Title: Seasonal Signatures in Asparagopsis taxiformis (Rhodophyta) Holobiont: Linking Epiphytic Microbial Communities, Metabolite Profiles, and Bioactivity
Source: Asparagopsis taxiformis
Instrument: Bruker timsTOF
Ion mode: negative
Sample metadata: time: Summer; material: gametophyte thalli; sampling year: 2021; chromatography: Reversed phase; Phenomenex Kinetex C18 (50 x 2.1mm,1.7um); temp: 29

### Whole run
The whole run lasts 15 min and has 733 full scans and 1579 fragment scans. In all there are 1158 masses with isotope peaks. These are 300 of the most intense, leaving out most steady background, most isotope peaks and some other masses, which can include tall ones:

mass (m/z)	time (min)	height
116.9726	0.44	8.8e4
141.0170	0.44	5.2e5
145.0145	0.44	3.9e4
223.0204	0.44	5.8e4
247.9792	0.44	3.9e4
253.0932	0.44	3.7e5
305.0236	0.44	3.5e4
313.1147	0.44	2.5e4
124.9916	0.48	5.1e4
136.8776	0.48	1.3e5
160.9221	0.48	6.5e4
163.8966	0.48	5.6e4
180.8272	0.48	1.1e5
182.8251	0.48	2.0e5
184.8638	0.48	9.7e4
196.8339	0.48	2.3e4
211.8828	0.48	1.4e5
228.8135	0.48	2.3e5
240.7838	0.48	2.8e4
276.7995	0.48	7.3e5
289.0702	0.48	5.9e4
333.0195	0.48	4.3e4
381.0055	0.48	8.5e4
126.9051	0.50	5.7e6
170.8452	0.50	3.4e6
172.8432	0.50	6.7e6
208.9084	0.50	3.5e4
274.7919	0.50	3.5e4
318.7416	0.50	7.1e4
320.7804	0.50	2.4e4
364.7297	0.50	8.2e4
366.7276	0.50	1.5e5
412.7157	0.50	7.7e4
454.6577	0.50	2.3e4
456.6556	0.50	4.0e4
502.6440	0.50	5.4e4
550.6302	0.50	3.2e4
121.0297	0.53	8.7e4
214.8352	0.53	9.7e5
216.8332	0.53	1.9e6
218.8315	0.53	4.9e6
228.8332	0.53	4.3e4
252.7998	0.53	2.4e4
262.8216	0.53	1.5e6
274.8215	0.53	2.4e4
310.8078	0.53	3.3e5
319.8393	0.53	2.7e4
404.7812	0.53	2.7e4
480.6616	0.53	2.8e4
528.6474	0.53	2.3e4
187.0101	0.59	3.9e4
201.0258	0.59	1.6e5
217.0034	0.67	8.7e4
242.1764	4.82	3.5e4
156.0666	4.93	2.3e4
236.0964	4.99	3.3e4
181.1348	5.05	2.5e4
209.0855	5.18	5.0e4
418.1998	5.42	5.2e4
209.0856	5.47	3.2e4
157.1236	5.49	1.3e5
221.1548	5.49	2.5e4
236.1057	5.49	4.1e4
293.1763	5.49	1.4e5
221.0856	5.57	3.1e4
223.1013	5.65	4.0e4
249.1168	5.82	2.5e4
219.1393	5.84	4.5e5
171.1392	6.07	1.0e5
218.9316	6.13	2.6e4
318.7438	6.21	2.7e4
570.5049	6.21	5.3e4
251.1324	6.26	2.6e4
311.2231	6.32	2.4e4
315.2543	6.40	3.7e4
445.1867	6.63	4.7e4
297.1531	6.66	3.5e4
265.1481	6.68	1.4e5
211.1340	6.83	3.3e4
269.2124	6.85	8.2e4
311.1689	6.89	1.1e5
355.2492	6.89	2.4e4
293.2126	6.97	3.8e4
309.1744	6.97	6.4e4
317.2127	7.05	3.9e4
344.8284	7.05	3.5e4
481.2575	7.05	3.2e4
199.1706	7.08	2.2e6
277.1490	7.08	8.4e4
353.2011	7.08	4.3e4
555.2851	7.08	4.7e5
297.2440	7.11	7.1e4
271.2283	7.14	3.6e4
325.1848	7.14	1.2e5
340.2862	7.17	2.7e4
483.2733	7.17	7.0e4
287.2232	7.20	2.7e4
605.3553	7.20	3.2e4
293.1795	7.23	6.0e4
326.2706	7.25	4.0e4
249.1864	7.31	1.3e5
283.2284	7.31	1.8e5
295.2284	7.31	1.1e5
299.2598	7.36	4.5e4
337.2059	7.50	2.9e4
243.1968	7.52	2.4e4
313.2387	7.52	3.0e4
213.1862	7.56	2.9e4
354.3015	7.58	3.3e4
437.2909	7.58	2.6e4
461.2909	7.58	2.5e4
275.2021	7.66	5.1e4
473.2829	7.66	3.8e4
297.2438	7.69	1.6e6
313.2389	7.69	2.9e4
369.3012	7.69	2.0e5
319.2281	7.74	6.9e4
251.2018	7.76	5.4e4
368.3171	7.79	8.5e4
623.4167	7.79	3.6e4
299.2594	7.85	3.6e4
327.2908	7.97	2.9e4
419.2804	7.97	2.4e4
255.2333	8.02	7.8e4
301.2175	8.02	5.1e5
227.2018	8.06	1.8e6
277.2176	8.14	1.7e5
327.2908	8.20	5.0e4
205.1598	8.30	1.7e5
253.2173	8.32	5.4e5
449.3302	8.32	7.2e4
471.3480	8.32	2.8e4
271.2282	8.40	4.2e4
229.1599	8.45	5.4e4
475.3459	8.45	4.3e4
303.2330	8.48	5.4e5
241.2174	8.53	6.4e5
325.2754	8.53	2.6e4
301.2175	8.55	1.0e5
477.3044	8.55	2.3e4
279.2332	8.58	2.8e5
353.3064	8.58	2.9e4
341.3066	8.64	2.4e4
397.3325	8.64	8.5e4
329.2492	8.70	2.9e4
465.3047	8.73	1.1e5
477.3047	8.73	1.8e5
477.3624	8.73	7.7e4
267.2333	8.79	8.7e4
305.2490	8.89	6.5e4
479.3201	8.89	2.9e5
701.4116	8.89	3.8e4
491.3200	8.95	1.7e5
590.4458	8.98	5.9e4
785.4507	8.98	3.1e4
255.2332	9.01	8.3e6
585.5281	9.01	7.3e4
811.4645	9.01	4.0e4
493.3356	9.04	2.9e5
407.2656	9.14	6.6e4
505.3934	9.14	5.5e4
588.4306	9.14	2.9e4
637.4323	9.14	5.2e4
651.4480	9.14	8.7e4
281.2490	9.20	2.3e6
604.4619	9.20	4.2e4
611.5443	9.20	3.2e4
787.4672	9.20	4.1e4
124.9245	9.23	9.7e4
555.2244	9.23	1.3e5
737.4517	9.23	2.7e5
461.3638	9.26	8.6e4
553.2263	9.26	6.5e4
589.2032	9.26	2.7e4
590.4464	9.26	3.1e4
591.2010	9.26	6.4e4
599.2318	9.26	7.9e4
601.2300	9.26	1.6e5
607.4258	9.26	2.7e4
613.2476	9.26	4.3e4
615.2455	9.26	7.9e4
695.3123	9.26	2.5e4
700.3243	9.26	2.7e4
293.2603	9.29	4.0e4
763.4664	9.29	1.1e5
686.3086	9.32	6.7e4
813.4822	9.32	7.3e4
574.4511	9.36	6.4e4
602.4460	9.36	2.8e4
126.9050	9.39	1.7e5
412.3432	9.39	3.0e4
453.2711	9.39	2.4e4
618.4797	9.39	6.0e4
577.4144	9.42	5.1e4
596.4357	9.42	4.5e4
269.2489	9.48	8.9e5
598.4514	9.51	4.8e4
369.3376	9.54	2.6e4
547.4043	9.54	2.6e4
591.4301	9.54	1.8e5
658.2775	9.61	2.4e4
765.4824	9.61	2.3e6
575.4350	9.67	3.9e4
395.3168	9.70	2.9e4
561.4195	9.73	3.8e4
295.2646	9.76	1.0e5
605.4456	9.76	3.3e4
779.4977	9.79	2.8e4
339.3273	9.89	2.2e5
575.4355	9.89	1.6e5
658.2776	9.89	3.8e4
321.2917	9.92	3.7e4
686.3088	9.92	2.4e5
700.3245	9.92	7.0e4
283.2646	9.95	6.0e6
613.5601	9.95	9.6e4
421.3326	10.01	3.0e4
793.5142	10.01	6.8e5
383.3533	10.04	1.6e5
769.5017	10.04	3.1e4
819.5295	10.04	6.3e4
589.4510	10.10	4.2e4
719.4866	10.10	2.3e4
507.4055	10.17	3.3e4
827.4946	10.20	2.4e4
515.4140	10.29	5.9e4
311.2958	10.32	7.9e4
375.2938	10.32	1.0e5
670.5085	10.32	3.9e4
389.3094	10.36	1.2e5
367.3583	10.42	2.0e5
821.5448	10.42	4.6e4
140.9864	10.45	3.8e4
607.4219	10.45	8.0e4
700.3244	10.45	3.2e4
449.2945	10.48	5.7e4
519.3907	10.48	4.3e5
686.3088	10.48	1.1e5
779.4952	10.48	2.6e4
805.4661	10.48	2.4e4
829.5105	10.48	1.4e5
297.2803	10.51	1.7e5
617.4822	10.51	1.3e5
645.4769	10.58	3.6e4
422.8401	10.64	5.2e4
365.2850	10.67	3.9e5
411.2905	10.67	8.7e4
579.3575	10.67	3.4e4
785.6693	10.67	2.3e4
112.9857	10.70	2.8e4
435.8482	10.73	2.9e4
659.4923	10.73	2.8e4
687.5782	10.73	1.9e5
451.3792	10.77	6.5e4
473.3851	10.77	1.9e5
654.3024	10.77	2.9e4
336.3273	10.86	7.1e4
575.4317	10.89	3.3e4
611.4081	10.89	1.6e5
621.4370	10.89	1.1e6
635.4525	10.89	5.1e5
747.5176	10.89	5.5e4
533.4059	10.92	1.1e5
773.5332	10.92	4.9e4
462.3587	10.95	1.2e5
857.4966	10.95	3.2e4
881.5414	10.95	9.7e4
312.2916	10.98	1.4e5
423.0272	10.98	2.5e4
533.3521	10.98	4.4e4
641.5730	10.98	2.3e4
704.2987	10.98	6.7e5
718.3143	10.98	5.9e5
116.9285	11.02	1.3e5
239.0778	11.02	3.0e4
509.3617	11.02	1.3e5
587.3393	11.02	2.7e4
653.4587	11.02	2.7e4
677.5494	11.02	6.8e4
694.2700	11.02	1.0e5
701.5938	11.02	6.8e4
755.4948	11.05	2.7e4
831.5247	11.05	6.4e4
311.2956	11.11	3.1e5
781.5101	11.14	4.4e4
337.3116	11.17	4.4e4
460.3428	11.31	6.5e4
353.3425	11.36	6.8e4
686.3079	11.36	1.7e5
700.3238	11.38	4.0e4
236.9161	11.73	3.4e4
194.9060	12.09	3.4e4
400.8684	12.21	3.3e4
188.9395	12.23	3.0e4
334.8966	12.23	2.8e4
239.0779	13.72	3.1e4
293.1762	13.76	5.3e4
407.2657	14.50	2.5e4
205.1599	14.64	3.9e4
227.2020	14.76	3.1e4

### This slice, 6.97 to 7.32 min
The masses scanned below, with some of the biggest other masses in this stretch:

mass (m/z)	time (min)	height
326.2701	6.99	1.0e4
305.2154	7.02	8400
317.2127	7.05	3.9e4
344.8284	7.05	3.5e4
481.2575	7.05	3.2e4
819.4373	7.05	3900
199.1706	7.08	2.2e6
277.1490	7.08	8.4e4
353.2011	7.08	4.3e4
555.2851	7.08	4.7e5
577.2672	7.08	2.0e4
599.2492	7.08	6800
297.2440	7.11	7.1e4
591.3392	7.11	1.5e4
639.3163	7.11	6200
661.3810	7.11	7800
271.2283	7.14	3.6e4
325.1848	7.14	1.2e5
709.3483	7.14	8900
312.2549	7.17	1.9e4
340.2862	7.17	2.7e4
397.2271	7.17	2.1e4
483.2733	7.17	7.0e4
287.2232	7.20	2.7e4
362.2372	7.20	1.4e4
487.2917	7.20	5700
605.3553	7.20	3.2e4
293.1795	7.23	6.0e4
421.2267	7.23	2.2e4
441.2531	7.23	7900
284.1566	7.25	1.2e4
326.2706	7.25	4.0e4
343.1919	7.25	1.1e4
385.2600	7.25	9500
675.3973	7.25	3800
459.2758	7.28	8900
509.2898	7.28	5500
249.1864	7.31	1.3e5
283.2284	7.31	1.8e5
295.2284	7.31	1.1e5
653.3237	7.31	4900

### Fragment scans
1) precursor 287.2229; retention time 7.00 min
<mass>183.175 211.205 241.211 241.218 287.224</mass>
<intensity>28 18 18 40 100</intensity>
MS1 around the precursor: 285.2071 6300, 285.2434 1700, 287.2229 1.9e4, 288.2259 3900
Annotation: Ion formula C16H31O4-; adduct and structure open. Estimated probability 0.99.
Fragment ions: 183.175 C12H23O- | 241.218 C15H29O2- | 287.224 precursor

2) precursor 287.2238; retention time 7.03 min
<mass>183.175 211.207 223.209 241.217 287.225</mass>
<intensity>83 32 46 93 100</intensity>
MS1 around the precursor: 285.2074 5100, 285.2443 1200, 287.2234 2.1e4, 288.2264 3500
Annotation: Ion formula C16H31O4-; adduct and structure open. Estimated probability 1.00.
Fragment ions: 183.175 C12H23O- | 211.207 C14H27O- | 241.217 C15H29O2- | 287.225 precursor

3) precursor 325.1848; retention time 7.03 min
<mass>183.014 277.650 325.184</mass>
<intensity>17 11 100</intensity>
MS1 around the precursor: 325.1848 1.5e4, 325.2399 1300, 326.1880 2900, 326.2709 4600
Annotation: Ion formula C18H29O3S-; adduct and structure open. This scan alone may not settle the call.

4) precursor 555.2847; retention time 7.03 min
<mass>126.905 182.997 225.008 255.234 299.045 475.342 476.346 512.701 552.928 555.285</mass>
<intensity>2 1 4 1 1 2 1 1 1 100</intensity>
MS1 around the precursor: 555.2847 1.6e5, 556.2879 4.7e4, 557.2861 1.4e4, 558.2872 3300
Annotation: C25H47O11S-; most likely C25H48O11S as [M-H]-. No structure assigned. Estimated probability 0.90. Class: Glycerolipids.
Fragment ions: 182.997 C4H7O6S- | 225.008 C6H9O7S- | 255.234 C16H31O2- | 299.045 C9H15O9S- | 555.285 precursor

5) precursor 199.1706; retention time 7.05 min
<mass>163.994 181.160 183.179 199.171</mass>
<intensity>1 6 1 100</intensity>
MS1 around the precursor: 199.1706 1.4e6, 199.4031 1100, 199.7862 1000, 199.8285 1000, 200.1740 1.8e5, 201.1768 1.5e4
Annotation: C12H23O2-; most likely C12H24O2 as [M-H]-. No structure assigned. Estimated probability 0.79.
Fragment ions: 181.160 C12H21O- | 199.171 precursor
Candidates for C12H24O2 [M-H]-, with the chance of each: Dodecanoic acid, CCCCCCCCCCCC(=O)O: 0.32 | 3,8-dimethyldecanoic acid, CCC(C)CCCCC(C)CC(=O)O: 0.05 | not listed: 0.63

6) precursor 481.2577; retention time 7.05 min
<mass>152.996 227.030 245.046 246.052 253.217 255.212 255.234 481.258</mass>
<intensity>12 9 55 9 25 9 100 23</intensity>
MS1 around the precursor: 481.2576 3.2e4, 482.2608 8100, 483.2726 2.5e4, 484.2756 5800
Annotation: Tentatively the lipid LPG 16:1 (C22H43O9P, [M-H]-). Estimated probability 0.79.
Fragment ions: 152.996 C3H6O5P- | 253.217 C16H29O2- | 255.212 C19H27- | 255.234 C16H31O2- | 481.258 precursor

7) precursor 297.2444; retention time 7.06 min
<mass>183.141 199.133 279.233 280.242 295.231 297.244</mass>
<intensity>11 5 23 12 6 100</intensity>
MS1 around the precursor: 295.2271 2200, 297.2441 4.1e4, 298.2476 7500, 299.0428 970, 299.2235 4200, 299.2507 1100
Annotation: Ion formula C18H33O3-; adduct and structure open. Estimated probability 0.99. Class: Fatty Acyls.
Fragment ions: 279.233 C18H31O2- | 297.244 precursor

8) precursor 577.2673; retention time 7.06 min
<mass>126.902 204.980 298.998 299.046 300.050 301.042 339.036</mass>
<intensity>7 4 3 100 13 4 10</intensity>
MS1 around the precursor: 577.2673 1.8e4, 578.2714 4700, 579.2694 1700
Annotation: Comes out with scan 4, and together they fit one molecule, C25H48O11S, as [M-H]- there and [M+Na-2H]- here. So this ion is probably C25H46NaO11S-.

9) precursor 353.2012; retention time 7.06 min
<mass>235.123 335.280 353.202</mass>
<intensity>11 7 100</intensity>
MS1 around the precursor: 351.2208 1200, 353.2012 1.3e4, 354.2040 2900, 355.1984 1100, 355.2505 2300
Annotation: Best ion formula, uncertain: C16H33O6S-. This ion alone may not settle the call.

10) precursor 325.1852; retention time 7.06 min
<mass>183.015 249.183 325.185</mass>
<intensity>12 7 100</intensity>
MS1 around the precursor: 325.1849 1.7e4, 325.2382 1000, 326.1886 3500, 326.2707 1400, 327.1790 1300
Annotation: Ion formula C18H29O3S-; adduct and structure open. This scan alone may not settle the call.

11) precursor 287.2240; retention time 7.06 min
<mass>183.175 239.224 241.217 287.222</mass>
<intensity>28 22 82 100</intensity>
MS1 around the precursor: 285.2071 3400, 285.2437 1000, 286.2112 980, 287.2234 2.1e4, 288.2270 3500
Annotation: Best ion formula, uncertain: C16H31O4-. Estimated probability 0.68.
Fragment ions: 183.175 C12H23O- | 241.217 C15H29O2- | 287.222 precursor

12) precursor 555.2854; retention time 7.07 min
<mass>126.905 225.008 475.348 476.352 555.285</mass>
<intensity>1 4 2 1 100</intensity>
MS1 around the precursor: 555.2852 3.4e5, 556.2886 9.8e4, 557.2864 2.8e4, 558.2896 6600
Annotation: C25H47O11S-; most likely C25H48O11S as [M-H]-. No structure assigned.

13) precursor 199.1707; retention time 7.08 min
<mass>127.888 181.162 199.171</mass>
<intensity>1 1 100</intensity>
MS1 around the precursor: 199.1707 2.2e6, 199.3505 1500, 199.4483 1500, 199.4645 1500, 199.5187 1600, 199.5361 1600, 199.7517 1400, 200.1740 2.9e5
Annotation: Ion formula C12H23O2-; adduct and structure open. This scan alone may not settle the call.

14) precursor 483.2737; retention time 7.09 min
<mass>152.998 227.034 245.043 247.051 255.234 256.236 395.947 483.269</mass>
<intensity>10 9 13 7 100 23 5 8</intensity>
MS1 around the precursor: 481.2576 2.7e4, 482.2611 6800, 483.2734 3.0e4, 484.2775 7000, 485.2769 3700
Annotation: Tentatively the lipid LPG 16:0 (C22H45O9P, [M-H]-). Estimated probability 0.64.
Fragment ions: 245.043 C6H14O8P- | 255.234 C16H31O2- | 483.269 precursor

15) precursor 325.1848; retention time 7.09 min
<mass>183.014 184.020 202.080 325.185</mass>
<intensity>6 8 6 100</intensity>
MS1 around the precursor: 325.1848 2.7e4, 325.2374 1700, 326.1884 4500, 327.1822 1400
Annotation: Ion formula C18H29O3S-; adduct and structure open. This scan alone may not settle the call.

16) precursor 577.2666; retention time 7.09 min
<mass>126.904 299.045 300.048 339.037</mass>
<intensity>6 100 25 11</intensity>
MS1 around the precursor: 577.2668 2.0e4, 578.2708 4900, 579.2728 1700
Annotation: Appears at about the same time as scan 4, and together they fit one molecule, C25H48O11S, as [M-H]- there and [M+Na-2H]- here. Tentatively the lipid SQMG 16:0 (C25H48O11S, [M+Na-2H]-). This ion alone may not settle the call. Estimated probability 0.67.
Fragment ions: 299.045 C9H15O9S- | 339.037 C9H16NaO10S-

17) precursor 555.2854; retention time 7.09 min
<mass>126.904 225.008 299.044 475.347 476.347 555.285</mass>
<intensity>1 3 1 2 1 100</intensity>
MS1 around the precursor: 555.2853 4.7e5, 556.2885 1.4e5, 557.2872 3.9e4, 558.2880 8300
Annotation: Appears at about the same time as scan 16, and the two masses fit one molecule, C25H48O11S, as [M+Na-2H]- there and [M-H]- here. So this ion is probably C25H47O11S-.
Fragment ions: 225.008 C6H9O7S- | 299.044 C9H15O9S- | 555.285 precursor

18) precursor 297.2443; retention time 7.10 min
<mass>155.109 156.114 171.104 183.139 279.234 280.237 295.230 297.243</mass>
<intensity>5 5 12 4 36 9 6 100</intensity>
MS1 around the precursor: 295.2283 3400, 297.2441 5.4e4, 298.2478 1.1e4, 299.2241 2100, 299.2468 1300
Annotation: Ion formula C18H33O3-; adduct and structure open. This scan alone may not settle the call. Estimated probability 0.98.
Fragment ions: 155.109 C9H15O2- | 171.104 C9H15O3- | 183.139 C11H19O2- | 279.234 C18H31O2- | 297.243 precursor

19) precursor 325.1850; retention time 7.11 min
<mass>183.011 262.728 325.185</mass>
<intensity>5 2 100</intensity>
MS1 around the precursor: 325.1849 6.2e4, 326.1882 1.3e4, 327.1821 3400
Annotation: C18H29O3S-; most likely C18H30O3S as [M-H]-. No structure assigned. Estimated probability 0.93. Class: Benzene and substituted derivatives. This scan alone may not settle the call.
Fragment ions: 183.011 C8H7O3S- | 325.185 precursor
Candidates for C18H30O3S [M-H]-, with the chance of each: 4-dodecan-3-ylbenzenesulfonic acid, CCCCCCCCCC(CC)c1ccc(S(=O)(=O)O)cc1: 0.16 | 4-dodecan-6-ylbenzenesulfonic acid, CCCCCCC(CCCCC)c1ccc(S(=O)(=O)O)cc1: 0.11 | 4-dodecan-2-ylbenzenesulfonic acid, CCCCCCCCCCC(C)c1ccc(S(=O)(=O)O)cc1: 0.06 | Dodecylbenzenesulfonic acid, CCCCCCCCCCCCc1ccc(S(=O)(=O)O)cc1: 0.05 | not listed: 0.62

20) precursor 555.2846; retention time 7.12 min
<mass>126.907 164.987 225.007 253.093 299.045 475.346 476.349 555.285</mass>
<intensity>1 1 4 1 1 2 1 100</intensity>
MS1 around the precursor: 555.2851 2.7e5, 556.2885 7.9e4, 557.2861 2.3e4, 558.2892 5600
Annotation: Appears at about the same time as scan 16, and the two masses fit one molecule, C25H48O11S, as [M+Na-2H]- there and [M-H]- here. So this ion is probably C25H47O11S-.
Fragment ions: 164.987 C4H5O5S- | 225.007 C6H9O7S- | 253.093 C9H17O8- | 299.045 C9H15O9S- | 555.285 precursor

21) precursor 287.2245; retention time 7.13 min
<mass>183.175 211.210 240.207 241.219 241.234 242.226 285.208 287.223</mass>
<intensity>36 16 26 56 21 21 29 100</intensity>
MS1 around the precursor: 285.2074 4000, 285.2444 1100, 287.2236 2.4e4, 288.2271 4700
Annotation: Ion formula C16H31O4-; adduct and structure open. This scan alone may not settle the call.

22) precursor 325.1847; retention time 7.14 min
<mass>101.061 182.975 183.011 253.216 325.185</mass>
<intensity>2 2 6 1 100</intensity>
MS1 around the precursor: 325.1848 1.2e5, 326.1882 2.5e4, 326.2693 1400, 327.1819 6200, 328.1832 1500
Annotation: Ion formula C18H29O3S-; adduct and structure open. This scan alone may not settle the call.

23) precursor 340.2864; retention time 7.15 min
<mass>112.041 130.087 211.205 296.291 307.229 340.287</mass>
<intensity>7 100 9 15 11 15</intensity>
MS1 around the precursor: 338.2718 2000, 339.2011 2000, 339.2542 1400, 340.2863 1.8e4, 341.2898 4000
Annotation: [M-H]- of C20H39NO3; a weak lead is Leu-C14:0, CCCCCCCCCCCCCC(=O)NC(CC(C)C)C(=O)O or something close to it. Estimated probability 0.62.
Fragment ions: 112.041 C5H6NO2- | 130.087 C6H12NO2- | 340.287 precursor
Candidates for C20H39NO3 [M-H]-, with the chance of each: Leu-C14:0, CCCCCCCCCCCCCC(=O)NC(CC(C)C)C(=O)O: 0.19 | 3-methyl-2-(tetradecanoylamino)pentanoic acid, CCCCCCCCCCCCCC(=O)NC(C(=O)O)C(C)CC: 0.10 | 2-(tetradecanoylamino)hexanoic acid, CCCCCCCCCCCCCC(=O)NC(CCCC)C(=O)O: 0.04 | not listed: 0.67

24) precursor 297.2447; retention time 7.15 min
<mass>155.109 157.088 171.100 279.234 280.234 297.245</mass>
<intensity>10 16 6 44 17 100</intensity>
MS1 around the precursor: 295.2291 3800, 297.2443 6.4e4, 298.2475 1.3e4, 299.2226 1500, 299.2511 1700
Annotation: Ion formula C18H33O3-; adduct and structure open. Estimated probability 1.00. Class: Fatty Acyls.
Fragment ions: 157.088 C8H13O3- | 279.234 C18H31O2- | 297.245 precursor

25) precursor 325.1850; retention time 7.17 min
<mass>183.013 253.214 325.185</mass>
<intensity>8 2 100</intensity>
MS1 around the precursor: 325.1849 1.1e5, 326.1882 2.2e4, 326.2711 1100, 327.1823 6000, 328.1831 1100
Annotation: C18H29O3S-; most likely C18H30O3S as [M-H]-. No structure assigned. This scan alone may not settle the call. Estimated probability 0.93.
Fragment ions: 183.013 C8H7O3S- | 325.185 precursor
Candidates for C18H30O3S [M-H]-, with the chance of each: 4-dodecan-3-ylbenzenesulfonic acid, CCCCCCCCCC(CC)c1ccc(S(=O)(=O)O)cc1: 0.17 | 4-dodecan-2-ylbenzenesulfonic acid, CCCCCCCCCCC(C)c1ccc(S(=O)(=O)O)cc1: 0.07 | Dodecylbenzenesulfonic acid, CCCCCCCCCCCCc1ccc(S(=O)(=O)O)cc1: 0.05 | not listed: 0.71

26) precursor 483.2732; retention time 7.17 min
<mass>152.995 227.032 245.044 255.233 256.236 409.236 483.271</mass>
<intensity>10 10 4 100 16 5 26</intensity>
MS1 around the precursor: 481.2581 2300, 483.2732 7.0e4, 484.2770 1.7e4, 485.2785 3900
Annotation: LPG 16:0, C22H45O9P, [M-H]-; lysophosphatidylglycerol by its class-specific fragments. The spectrum gives chain length, not branching or attachment site.
Fragment ions: 152.995 C3H6O5P- | 227.032 C6H12O7P- | 245.044 C6H14O8P- | 255.233 C16H31O2- | 409.236 C19H38O7P- | 483.271 precursor

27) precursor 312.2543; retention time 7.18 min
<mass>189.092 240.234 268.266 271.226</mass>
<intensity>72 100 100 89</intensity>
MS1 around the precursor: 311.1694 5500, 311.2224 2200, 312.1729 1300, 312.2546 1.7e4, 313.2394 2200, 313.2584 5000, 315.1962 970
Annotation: Best ion formula, uncertain: C18H34NO3-. This scan alone may not settle the call.

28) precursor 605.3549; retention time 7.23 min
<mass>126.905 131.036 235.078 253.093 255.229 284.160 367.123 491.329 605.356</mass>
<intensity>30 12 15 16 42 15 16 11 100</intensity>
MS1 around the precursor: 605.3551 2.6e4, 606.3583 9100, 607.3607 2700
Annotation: Best ion formula, uncertain: C30H53O12-. This scan alone may not settle the call.

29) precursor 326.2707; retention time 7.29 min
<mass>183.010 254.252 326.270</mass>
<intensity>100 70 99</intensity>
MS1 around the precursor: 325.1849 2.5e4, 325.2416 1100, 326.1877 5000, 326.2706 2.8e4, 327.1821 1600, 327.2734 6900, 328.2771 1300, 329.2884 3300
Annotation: Best ion formula, uncertain: C19H36NO3-. This scan alone may not settle the call.

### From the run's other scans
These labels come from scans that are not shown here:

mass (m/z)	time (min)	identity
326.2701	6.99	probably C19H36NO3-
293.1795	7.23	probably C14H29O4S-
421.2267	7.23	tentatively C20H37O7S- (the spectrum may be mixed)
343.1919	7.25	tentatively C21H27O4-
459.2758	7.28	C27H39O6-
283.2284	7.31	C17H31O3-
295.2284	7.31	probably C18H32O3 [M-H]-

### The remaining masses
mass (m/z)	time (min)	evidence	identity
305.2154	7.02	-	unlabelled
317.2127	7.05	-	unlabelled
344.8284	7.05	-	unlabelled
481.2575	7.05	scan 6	tentatively LPG 16:1, C22H43O9P [M-H]-
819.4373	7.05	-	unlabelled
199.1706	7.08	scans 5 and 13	probably C12H24O2 [M-H]-
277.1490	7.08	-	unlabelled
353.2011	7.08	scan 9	tentatively C16H33O6S-
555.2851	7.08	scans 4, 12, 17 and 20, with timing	probably [M-H]- of the molecule that gives 577.2672 (tentatively SQMG 16:0)
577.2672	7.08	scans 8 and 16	tentatively SQMG 16:0, C25H48O11S [M+Na-2H]-
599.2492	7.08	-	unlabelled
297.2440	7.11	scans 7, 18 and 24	C18H33O3-
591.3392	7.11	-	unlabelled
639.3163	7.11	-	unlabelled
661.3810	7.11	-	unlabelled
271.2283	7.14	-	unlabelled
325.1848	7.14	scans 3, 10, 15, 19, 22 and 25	probably C18H30O3S [M-H]-
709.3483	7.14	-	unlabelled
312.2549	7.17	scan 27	tentatively C18H34NO3-
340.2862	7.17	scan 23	tentatively Leu-C14:0 or an isomer, C20H39NO3 [M-H]-
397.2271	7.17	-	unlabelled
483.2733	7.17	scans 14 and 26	LPG 16:0, C22H45O9P [M-H]-
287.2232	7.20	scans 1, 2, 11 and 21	C16H31O4-
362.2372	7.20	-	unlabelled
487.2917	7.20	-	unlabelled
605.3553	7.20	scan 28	tentatively C30H53O12-
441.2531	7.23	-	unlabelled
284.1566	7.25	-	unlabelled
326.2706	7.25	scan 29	tentatively C19H36NO3-
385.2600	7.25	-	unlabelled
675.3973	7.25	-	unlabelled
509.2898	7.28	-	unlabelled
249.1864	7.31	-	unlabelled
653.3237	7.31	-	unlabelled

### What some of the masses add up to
- At 7.08 min, 2 masses probably come from one molecule, tentatively SQMG 16:0 (C25H48O11S): 577.2672 [M+Na-2H]- and 555.2851 [M-H]-.